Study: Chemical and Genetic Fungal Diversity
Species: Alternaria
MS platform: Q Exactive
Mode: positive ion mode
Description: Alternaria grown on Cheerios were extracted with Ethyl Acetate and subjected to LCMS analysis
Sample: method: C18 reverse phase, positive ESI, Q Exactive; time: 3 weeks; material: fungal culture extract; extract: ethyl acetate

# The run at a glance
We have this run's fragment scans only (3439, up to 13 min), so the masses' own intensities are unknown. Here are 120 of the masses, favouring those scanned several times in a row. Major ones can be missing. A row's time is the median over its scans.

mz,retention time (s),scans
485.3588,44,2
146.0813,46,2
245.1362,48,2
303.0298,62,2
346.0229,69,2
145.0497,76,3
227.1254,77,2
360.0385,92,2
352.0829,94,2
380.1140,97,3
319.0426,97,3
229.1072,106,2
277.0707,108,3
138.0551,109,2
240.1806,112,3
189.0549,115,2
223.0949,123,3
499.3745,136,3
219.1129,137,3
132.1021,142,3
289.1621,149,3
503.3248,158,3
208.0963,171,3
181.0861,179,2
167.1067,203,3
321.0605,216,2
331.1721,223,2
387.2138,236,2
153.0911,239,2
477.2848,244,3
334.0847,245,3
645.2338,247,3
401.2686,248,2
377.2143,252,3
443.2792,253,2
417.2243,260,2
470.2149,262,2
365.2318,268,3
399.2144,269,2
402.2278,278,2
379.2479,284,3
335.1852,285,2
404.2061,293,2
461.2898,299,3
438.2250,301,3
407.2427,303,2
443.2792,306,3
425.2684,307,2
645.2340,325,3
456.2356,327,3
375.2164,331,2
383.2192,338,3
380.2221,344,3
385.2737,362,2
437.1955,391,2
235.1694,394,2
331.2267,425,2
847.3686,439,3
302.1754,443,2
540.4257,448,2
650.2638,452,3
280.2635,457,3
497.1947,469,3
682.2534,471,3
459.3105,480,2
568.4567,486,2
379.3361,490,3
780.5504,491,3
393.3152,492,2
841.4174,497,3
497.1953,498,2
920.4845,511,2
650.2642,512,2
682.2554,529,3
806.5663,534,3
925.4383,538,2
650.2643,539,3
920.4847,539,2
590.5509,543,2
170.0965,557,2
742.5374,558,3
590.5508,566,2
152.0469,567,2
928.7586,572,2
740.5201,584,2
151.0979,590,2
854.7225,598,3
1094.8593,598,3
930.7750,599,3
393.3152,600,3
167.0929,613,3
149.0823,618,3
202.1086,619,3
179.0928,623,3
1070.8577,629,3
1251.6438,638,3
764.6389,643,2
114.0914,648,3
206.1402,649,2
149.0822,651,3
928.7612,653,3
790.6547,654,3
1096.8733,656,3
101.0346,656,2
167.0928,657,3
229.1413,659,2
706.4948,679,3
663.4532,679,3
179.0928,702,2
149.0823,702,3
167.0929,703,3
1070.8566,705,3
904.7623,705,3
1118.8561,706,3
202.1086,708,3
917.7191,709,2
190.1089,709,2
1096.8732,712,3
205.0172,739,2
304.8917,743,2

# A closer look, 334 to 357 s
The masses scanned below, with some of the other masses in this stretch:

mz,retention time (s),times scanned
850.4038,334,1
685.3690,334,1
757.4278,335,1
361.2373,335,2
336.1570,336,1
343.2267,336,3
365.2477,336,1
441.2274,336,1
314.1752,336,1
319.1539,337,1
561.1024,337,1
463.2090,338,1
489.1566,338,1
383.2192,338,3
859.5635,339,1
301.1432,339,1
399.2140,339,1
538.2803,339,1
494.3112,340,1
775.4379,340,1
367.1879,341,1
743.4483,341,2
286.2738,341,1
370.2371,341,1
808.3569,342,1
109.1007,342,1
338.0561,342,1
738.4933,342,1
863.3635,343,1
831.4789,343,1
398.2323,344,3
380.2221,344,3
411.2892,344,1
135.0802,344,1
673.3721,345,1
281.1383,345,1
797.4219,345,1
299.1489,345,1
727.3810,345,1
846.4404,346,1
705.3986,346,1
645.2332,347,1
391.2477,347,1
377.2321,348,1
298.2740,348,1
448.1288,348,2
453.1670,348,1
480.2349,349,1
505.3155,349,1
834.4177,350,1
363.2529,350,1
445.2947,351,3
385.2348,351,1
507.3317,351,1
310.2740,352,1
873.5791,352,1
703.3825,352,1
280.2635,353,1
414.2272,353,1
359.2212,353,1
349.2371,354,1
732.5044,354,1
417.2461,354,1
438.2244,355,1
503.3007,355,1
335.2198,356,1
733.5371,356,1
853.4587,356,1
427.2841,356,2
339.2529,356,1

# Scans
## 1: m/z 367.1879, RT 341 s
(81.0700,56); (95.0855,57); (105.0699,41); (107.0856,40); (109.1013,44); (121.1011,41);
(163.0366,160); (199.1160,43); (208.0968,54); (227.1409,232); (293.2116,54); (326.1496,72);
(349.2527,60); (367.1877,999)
Ion C21H28NaO4+, likely [M+Na]+ of C21H28O4; structure open.
Fragment ions:
81.0700 = C6H9+
95.0855 = C7H11+
105.0699 = C8H9+
107.0856 = C8H11+
109.1013 = C8H13+
121.1011 = C9H13+
163.0366 = C7H8NaO3+
227.1409 = C14H20NaO+
326.1496 = C18H23NaO4+•
367.1877 = precursor

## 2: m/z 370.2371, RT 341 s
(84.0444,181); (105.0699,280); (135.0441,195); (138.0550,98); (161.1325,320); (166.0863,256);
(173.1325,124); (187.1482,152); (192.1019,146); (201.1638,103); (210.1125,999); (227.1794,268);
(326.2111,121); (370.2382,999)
The ion is C23H32NO3+.
Fragment ions:
84.0444 = C4H6NO+
105.0699 = C8H9+
135.0441 = C8H7O2+
138.0550 = C7H8NO2+
161.1325 = C12H17+
166.0863 = C9H12NO2+
173.1325 = C13H17+
187.1482 = C14H19+
192.1019 = C11H14NO2+
201.1638 = C15H21+
210.1125 = C11H16NO3+
227.1794 = C17H23+
326.2111 = C21H28NO2+ (loss of C2H4O)
370.2382 = precursor

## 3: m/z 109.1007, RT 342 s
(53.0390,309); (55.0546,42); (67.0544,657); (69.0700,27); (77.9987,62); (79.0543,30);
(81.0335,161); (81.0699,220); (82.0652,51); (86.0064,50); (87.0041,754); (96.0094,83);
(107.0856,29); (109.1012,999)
The ion is C8H13+. May be an in-source fragment.
Fragment ions:
53.0390 = C4H5+ (loss of C4H8)
55.0546 = C4H7+ (loss of C4H6)
67.0544 = C5H7+ (loss of C3H6)
79.0543 = C6H7+ (loss of C2H6)
81.0699 = C6H9+ (loss of C2H4)
109.1012 = precursor

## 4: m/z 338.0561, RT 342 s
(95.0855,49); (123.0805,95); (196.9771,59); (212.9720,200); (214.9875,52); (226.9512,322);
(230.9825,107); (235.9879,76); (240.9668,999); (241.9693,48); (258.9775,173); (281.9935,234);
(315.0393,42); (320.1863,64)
Reads as inorganic or metal-containing ion.

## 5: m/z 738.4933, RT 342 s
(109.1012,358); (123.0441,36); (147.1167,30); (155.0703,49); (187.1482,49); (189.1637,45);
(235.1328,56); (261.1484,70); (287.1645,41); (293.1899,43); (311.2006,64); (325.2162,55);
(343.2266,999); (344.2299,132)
Formula candidates: C44H68NO8+, score 0.62. Top candidate: [M+H]+ of C44H67NO8. Assuming C44H68NO8+: assigned product ions: 343.2266 C22H31O3+, 325.2162 C22H29O2+, 311.2006 C21H27O2+, 293.1899 C21H25O+, 287.1645 C18H23O3+, 261.1484 C16H21O3+, 235.1328 C14H19O3+, 189.1637 C14H21+, 187.1482 C14H19+, 155.0703 C8H11O3+, 109.1012 C8H13+.

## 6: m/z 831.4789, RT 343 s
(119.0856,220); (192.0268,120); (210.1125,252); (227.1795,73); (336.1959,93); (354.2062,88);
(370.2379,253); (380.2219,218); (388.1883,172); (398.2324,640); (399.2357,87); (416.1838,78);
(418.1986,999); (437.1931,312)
Tentative composition C48H67N2O10+.
Fragment ions:
119.0856 = C9H11+
210.1125 = C11H16NO3+
227.1795 = C17H23+
336.1959 = C22H26NO2+
354.2062 = C22H28NO3+
370.2379 = C23H32NO3+
380.2219 = C24H30NO3+
388.1883 = C22H28O6+•
398.2324 = C24H32NO4+
418.1986 = C23H30O7+•
437.1931 = C21H29N2O8+

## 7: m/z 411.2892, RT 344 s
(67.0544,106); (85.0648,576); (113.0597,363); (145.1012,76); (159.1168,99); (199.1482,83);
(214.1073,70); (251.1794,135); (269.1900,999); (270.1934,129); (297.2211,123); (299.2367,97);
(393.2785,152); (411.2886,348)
The ion is C27H39O3+. Likely class: Steroids and steroid derivatives.
Fragment ions:
67.0544 = C5H7+
85.0648 = C5H9O+
113.0597 = C6H9O2+
145.1012 = C11H13+
159.1168 = C12H15+
199.1482 = C15H19+
251.1794 = C19H23+
269.1900 = C19H25O+
297.2211 = C21H29O+
299.2367 = C21H31O+
393.2785 = C27H37O2+ (loss of H2O)
411.2886 = precursor

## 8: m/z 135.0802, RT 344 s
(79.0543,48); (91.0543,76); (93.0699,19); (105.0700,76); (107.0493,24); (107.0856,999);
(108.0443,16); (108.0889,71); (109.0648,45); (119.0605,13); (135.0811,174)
Ion C9H11O+, likely [M+H]+ of C9H10O; structure open. Likely class: Benzene and substituted derivatives.
Possible structures for C9H10O [M+H]+ (probability):
3,4-Dimethylbenzaldehyde, Cc1ccc(C=O)cc1C: 0.15
2,4-Dimethylbenzaldehyde, Cc1ccc(C=O)c(C)c1: 0.07
3,5-Dimethylbenzaldehyde, Cc1cc(C)cc(C=O)c1: 0.04
none of these: 0.74
Fragment ions:
79.0543 = C6H7+ (loss of C3H4O)
91.0543 = C7H7+ (loss of C2H4O)
105.0700 = C8H9+ (loss of CH2O)
107.0856 = C8H11+ (loss of CO)
109.0648 = C7H9O+ (loss of C2H2)
135.0811 = precursor

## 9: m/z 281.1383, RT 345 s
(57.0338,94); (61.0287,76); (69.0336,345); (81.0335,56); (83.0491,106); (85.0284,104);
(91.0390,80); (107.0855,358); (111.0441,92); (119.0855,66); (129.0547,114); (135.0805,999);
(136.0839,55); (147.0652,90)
The ion is C15H21O5+.
Possible structures for C15H22O6 [M+H-H2O]+ (probability):
Cc1ccc(C2OC(CO)C(O)C(C(O)CO)O2)cc1C: 0.27
Cc1ccc(C2OCC(O)C(C(O)C(O)CO)O2)cc1C: 0.09
Cc1ccc(C2OCC(O)C(C(O)C(O)CO)O2)c(C)c1: 0.07
none of these: 0.57
Fragment ions:
57.0338 = C3H5O+
61.0287 = C2H5O2+
69.0336 = C4H5O+
81.0335 = C5H5O+
83.0491 = C5H7O+
85.0284 = C4H5O2+
91.0390 = C3H7O3+
107.0855 = C8H11+
111.0441 = C6H7O2+
119.0855 = C9H11+
129.0547 = C6H9O3+
135.0805 = C9H11O+
147.0652 = C6H11O4+

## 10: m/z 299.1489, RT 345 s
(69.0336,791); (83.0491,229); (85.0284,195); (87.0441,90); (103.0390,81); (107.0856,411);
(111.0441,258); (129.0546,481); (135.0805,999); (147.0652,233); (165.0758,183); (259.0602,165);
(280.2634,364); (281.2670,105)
Ion C15H23O6+, likely [M+H]+ of C15H22O6; structure open.
Possible structures for C15H22O6 [M+H]+ (probability):
Cc1ccc(C2OCC(O)C(C(O)C(O)CO)O2)cc1C: 0.14
Cc1ccc(C2OC(CO)C(O)C(C(O)CO)O2)cc1C: 0.11
Cc1ccc(C2OCC(O)C(C(O)C(O)CO)O2)c(C)c1: 0.05
none of these: 0.70
Fragment ions:
69.0336 = C4H5O+
83.0491 = C5H7O+
85.0284 = C4H5O2+
87.0441 = C4H7O2+
103.0390 = C4H7O3+
107.0856 = C8H11+
111.0441 = C6H7O2+
129.0546 = C6H9O3+
135.0805 = C9H11O+
147.0652 = C6H11O4+
165.0758 = C6H13O5+

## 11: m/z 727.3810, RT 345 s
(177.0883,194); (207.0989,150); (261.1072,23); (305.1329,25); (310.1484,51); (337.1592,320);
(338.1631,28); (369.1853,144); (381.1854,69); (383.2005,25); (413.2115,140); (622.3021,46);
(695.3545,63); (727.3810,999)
Tentative composition C27H52N12NaO10+.
Possible structures for C27H52N12O10 [M+Na]+ (probability):
COCN(COC)c1nc(N(COC)COC)nc(N(COC)CN(COC)c2nc(N(COC)COC)nc(N(COC)COC)n2)n1: 0.46
none of these: 0.54
Fragment ions:
261.1072 = C9H14N6NaO2+
310.1484 = C11H21N5NaO4+
622.3021 = C23H41N11NaO8+
695.3545 = C26H48N12NaO9+ (loss of CH4O)
727.3810 = precursor

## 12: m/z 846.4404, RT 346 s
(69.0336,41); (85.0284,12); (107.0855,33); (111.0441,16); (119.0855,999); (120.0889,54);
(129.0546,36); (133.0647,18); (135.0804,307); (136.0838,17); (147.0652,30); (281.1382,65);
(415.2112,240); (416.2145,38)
Tentatively Dimethyldibenzylidene sorbitol, Cc1ccc(C2OC3COC(c4ccc(C)c(C)c4)OC3C(C(O)CO)O2)cc1C or a related isomer (C24H30O6, [2M+NH4]+). Another ion of the same compound would help confirm this.
Fragment ions:
69.0336 = C4H5O+
119.0855 = C9H11+
135.0804 = C9H11O+
281.1382 = C15H21O5+
415.2112 = C24H31O6+

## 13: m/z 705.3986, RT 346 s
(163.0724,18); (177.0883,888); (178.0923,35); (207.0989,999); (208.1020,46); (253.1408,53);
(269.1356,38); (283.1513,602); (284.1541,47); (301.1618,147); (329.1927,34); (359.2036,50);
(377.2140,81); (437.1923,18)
Formula candidates: C40H58NaO9+, score 0.19.

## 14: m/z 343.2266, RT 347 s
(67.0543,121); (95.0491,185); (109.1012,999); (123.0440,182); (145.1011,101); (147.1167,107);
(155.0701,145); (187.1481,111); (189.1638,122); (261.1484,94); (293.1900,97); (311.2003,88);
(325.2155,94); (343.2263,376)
The ion is C22H31O3+.
Fragment ions:
67.0543 = C5H7+
95.0491 = C6H7O+
109.1012 = C8H13+
123.0440 = C7H7O2+
145.1011 = C11H13+
147.1167 = C11H15+
155.0701 = C8H11O3+
187.1481 = C14H19+
189.1638 = C14H21+
261.1484 = C16H21O3+ (loss of C6H10)
293.1900 = C21H25O+
311.2003 = C21H27O2+ (loss of CH4O)
325.2155 = C22H29O2+ (loss of H2O)
343.2263 = precursor

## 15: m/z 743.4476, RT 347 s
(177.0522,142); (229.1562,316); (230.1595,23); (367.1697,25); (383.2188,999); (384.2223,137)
Tentative composition C44H64NaO8+.
Fragment ions:
177.0522 = C8H10NaO3+
229.1562 = C14H22NaO+
383.2188 = C22H32NaO4+

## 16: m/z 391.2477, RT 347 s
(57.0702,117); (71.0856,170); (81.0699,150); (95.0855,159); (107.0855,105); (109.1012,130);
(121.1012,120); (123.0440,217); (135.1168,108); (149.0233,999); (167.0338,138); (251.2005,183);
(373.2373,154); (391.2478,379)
The ion is C23H35O5+.
Fragment ions:
57.0702 = C4H9+
71.0856 = C5H11+
81.0699 = C6H9+
95.0855 = C7H11+
107.0855 = C8H11+
109.1012 = C8H13+
121.1012 = C9H13+
123.0440 = C7H7O2+
135.1168 = C10H15+
149.0233 = C8H5O3+
167.0338 = C8H7O4+
251.2005 = C16H27O2+
373.2373 = C23H33O4+ (loss of H2O)
391.2478 = precursor

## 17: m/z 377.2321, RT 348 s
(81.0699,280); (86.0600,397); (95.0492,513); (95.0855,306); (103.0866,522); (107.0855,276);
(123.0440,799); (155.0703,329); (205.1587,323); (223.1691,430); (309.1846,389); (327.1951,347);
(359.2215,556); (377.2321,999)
Ion C22H33O5+, likely [M+H]+ of C22H32O5; structure open.
Fragment ions:
81.0699 = C6H9+
95.0492 = C6H7O+
95.0855 = C7H11+
107.0855 = C8H11+
123.0440 = C7H7O2+
155.0703 = C8H11O3+
205.1587 = C14H21O+
223.1691 = C14H23O2+
309.1846 = C21H25O2+
327.1951 = C21H27O3+
359.2215 = C22H31O4+ (loss of H2O)
377.2321 = precursor

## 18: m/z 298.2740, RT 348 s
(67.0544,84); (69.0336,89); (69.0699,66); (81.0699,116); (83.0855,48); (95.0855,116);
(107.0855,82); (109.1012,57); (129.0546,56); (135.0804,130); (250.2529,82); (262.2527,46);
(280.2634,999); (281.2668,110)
Tentatively the lipid SPB 18:2;O2 (C18H35NO2, [M+H]+).
Fragment ions:
67.0544 = C5H7+
69.0336 = C4H5O+
69.0699 = C5H9+
81.0699 = C6H9+
83.0855 = C6H11+
95.0855 = C7H11+
107.0855 = C8H11+
109.1012 = C8H13+
135.0804 = C9H11O+
250.2529 = C17H32N+ (loss of CH4O2)
262.2527 = C18H32N+ (loss of 2 H2O)
280.2634 = C18H34NO+ (loss of H2O)

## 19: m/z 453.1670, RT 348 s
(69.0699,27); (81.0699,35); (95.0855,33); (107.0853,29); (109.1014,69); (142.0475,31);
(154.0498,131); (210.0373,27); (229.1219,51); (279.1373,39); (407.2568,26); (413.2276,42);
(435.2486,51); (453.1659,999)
Ion C24H30KO6+, likely [M+K]+ of C24H30O6; structure open.
Fragment ions:
69.0699 = C5H9+
81.0699 = C6H9+
95.0855 = C7H11+
107.0853 = C8H11+
109.1014 = C8H13+
229.1219 = C15H17O2+
279.1373 = C19H19O2+
453.1659 = precursor

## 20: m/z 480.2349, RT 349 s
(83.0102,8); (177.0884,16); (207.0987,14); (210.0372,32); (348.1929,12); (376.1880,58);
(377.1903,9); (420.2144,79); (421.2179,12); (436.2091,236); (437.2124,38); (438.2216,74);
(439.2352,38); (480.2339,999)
Ion C26H35NNaO6+, likely [M+Na]+ of C26H35NO6; structure open.
Fragment ions:
177.0884 = C9H14NaO2+
207.0987 = C10H16NaO3+
210.0372 = C7H9NNaO5+
348.1929 = C21H27NNaO2+
376.1880 = C22H27NNaO3+
420.2144 = C24H31NNaO4+ (loss of C2H4O2)
436.2091 = C24H31NNaO5+ (loss of C2H4O)
439.2352 = C26H33NO5+•
480.2339 = precursor

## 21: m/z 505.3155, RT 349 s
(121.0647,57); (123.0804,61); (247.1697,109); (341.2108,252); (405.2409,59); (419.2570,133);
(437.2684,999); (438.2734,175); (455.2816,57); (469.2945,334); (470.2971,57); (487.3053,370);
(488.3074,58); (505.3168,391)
Ion C29H45O7+, likely [M+H]+ of C29H44O7; structure open.
Fragment ions:
121.0647 = C8H9O+
123.0804 = C8H11O+
247.1697 = C16H23O2+
341.2108 = C22H29O3+
419.2570 = C28H35O3+
437.2684 = C28H37O4+
469.2945 = C29H41O5+ (loss of 2 H2O)
487.3053 = C29H43O6+ (loss of H2O)
505.3168 = precursor

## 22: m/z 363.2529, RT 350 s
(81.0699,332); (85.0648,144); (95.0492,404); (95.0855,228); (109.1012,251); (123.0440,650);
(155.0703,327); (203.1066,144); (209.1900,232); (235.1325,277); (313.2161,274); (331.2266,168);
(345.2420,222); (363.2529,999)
The ion is C22H35O4+. Likely class: Prenol lipids.
Fragment ions:
81.0699 = C6H9+
85.0648 = C5H9O+
95.0492 = C6H7O+
95.0855 = C7H11+
109.1012 = C8H13+
123.0440 = C7H7O2+
155.0703 = C8H11O3+
203.1066 = C13H15O2+
209.1900 = C14H25O+
235.1325 = C14H19O3+
313.2161 = C21H29O2+
331.2266 = C21H31O3+ (loss of CH4O)
345.2420 = C22H33O3+ (loss of H2O)
363.2529 = precursor

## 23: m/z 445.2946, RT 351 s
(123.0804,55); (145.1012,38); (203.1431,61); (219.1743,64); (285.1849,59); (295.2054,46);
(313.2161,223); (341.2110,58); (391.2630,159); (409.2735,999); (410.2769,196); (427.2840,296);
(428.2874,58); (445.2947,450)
The ion is C27H41O5+.
Fragment ions:
123.0804 = C8H11O+
203.1431 = C14H19O+
219.1743 = C15H23O+
285.1849 = C19H25O2+
295.2054 = C21H27O+
313.2161 = C21H29O2+
341.2110 = C22H29O3+
391.2630 = C27H35O2+ (loss of 3 H2O)
409.2735 = C27H37O3+ (loss of 2 H2O)
427.2840 = C27H39O4+ (loss of H2O)
445.2947 = precursor

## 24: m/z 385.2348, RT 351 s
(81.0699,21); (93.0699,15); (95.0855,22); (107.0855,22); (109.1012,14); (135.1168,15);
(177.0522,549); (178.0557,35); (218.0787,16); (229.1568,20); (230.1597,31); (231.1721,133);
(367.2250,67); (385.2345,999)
Ion C22H34NaO4+, likely [M+Na]+ of C22H34O4; structure open.
Possible structures for C22H34O4 [M+Na]+ (probability):
Bicycloalternarene 5, COC1CCC(=O)C(CC2C(C(C)=CCC=C(C)C)CCC2(C)O)=C1O: 0.07
Tricycloalternarene 11b, COC1CCC2=C(CC3C(C(C)CCCC(C)CO)=CCC3(C)O2)C1=O: 0.05
Tricycloalternarene 11a, COC1CCC(=O)C2=C1OC1(C)CC=C(C(C)CCCC(C)CO)C1C2: 0.03
none of these: 0.85
Fragment ions:
177.0522 = C8H10NaO3+
231.1721 = C14H24NaO+
367.2250 = C22H32NaO3+ (loss of H2O)
385.2345 = precursor

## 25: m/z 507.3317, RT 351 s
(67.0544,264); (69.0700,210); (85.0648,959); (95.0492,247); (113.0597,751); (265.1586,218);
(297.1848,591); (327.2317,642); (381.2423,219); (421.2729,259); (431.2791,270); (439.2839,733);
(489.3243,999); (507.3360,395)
Ion C29H47O7+, likely [M+H]+ of C29H46O7; structure open.
Fragment ions:
67.0544 = C5H7+
69.0700 = C5H9+
85.0648 = C5H9O+
95.0492 = C6H7O+
113.0597 = C6H9O2+
265.1586 = C19H21O+
327.2317 = C22H31O2+
421.2729 = C28H37O3+
431.2791 = C26H39O5+ (loss of C3H8O2)
439.2839 = C28H39O4+
507.3360 = precursor

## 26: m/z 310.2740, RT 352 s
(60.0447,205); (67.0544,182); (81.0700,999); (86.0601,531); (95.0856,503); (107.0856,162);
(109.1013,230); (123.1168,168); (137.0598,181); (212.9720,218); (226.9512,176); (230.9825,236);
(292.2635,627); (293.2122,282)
The ion is C19H36NO2+.
Fragment ions:
60.0447 = C2H6NO+
67.0544 = C5H7+
81.0700 = C6H9+
86.0601 = C4H8NO+
95.0856 = C7H11+
107.0856 = C8H11+
109.1013 = C8H13+
123.1168 = C9H15+
137.0598 = C8H9O2+
292.2635 = C19H34NO+ (loss of H2O)

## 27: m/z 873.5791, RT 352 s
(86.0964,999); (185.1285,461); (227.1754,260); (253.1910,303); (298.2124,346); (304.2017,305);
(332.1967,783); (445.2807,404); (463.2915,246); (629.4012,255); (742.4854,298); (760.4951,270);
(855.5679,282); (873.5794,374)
Precursor loses H2O to 855.5679. Low-mass fragments fit 86.0964 C5H12N+. Possible markers: 86.0964 (leucine or isoleucine immonium).

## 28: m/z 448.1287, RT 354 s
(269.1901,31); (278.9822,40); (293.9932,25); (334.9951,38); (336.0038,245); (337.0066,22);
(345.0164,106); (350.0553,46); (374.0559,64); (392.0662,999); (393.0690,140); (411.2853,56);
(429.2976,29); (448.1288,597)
Reads as metal adduct ion.

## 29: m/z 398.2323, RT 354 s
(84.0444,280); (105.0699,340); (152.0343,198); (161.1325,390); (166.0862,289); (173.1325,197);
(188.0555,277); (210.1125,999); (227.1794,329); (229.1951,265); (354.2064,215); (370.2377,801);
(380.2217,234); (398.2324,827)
The ion is C24H32NO4+.
Fragment ions:
84.0444 = C4H6NO+
105.0699 = C8H9+
152.0343 = C7H6NO3+
161.1325 = C12H17+
166.0862 = C9H12NO2+
173.1325 = C13H17+
210.1125 = C11H16NO3+
227.1794 = C17H23+
229.1951 = C17H25+
354.2064 = C22H28NO3+ (loss of C2H4O)
370.2377 = C23H32NO3+ (loss of CO)
380.2217 = C24H30NO3+ (loss of H2O)
398.2324 = precursor

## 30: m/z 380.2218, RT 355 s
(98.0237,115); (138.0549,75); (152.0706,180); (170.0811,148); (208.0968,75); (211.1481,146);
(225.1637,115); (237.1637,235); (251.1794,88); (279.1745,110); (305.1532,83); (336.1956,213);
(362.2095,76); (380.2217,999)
The ion is C24H30NO3+.
Fragment ions:
98.0237 = C4H4NO2+
138.0549 = C7H8NO2+
152.0706 = C8H10NO2+
170.0811 = C8H12NO3+
208.0968 = C11H14NO3+
211.1481 = C16H19+
225.1637 = C17H21+
237.1637 = C18H21+
251.1794 = C19H23+
279.1745 = C20H23O+
305.1532 = C21H21O2+ (loss of C3H9NO)
336.1956 = C22H26NO2+ (loss of C2H4O)
380.2217 = precursor

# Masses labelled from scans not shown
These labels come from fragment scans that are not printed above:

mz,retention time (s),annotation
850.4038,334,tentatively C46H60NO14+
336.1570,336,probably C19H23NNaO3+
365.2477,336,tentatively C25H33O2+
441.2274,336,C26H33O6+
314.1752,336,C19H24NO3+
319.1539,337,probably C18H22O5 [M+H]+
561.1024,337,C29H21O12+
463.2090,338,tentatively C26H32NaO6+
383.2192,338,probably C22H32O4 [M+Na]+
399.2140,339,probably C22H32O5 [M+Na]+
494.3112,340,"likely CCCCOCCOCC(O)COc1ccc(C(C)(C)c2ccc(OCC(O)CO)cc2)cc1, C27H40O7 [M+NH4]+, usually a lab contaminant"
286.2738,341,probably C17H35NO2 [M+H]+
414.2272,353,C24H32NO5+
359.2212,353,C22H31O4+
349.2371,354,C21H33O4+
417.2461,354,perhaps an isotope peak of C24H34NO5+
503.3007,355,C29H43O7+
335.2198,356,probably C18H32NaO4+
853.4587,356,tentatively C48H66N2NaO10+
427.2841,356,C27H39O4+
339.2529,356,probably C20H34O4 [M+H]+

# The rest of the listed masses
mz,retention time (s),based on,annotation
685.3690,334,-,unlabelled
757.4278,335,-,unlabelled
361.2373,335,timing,probably [M+H]+ of the molecule that gives 383.2192 (C22H32O4)
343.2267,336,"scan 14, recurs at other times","C22H31O3+ (perhaps background, or a peak's tail)"
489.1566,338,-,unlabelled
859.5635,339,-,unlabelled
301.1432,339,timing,probably [M+H-H2O]+ of the molecule that gives 319.1539 (C18H22O5)
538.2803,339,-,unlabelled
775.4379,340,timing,probably [2M+Na]+ of the molecule that gives 399.2140 (C22H32O5)
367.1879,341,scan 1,probably C21H28O4 [M+Na]+
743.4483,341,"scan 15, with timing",probably [2M+Na]+ of the molecule that gives 383.2192 (C22H32O4)
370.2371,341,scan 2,C23H32NO3+
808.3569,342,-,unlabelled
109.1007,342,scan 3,C8H13+
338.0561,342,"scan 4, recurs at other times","probably an inorganic or metal-containing ion (perhaps background, or a peak's tail)"
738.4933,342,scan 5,unlabelled
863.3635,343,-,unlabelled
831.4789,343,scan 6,tentatively C48H67N2O10+
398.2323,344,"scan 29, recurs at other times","C24H32NO4+ (perhaps background, or a peak's tail)"
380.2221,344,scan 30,C24H30NO3+
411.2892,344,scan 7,C27H39O3+
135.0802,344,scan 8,probably C9H10O [M+H]+
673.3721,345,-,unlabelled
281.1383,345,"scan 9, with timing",probably [M+H-H2O]+ of the molecule that gives 299.1489 (C15H22O6)
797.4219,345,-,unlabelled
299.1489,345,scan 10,probably C15H22O6 [M+H]+
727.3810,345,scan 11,tentatively C27H52N12NaO10+
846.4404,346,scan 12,"tentatively Dimethyldibenzylidene sorbitol or an isomer, C24H30O6 [2M+NH4]+"
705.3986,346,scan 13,unlabelled
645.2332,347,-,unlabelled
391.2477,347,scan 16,C23H35O5+
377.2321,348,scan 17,probably C22H32O5 [M+H]+
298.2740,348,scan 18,"tentatively SPB 18:2;O2, C18H35NO2 [M+H]+"
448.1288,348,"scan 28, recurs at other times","probably a metal adduct ion (perhaps background, or a peak's tail)"
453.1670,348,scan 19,probably C24H30O6 [M+K]+
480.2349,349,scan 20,probably C26H35NO6 [M+Na]+
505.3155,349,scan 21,probably C29H44O7 [M+H]+
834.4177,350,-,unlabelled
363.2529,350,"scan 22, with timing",probably [M+H]+ of the molecule that gives 385.2348 (C22H34O4)
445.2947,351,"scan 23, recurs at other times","C27H41O5+ (perhaps background, or a peak's tail)"
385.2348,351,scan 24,probably C22H34O4 [M+Na]+
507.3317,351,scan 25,probably C29H46O7 [M+H]+
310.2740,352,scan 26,C19H36NO2+
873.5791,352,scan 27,unlabelled
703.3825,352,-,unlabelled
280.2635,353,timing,probably [M+H-H2O]+ of the molecule that gives 298.2740 (tentatively SPB 18:2;O2)
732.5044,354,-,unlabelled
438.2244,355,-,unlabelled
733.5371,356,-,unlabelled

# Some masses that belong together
- At 337 s, 2 masses probably come from one molecule, C18H22O5: 319.1539 [M+H]+ and 301.1432 [M+H-H2O]+.
- At 338 s, 3 masses probably come from one molecule, C22H32O4: 383.2192 [M+Na]+, 361.2373 [M+H]+ and 743.4483 [2M+Na]+.
- At 339 s, 2 masses probably come from one molecule, C22H32O5: 399.2140 [M+Na]+ and 775.4379 [2M+Na]+.
- At 345 s, 2 masses probably come from one molecule, C15H22O6: 299.1489 [M+H]+ and 281.1383 [M+H-H2O]+.
- At 348 s, 2 masses probably come from one molecule, tentatively SPB 18:2;O2 (C18H35NO2): 298.2740 [M+H]+ and 280.2635 [M+H-H2O]+.
- At 351 s, 2 masses probably come from one molecule, C22H34O4: 385.2348 [M+Na]+ and 363.2529 [M+H]+.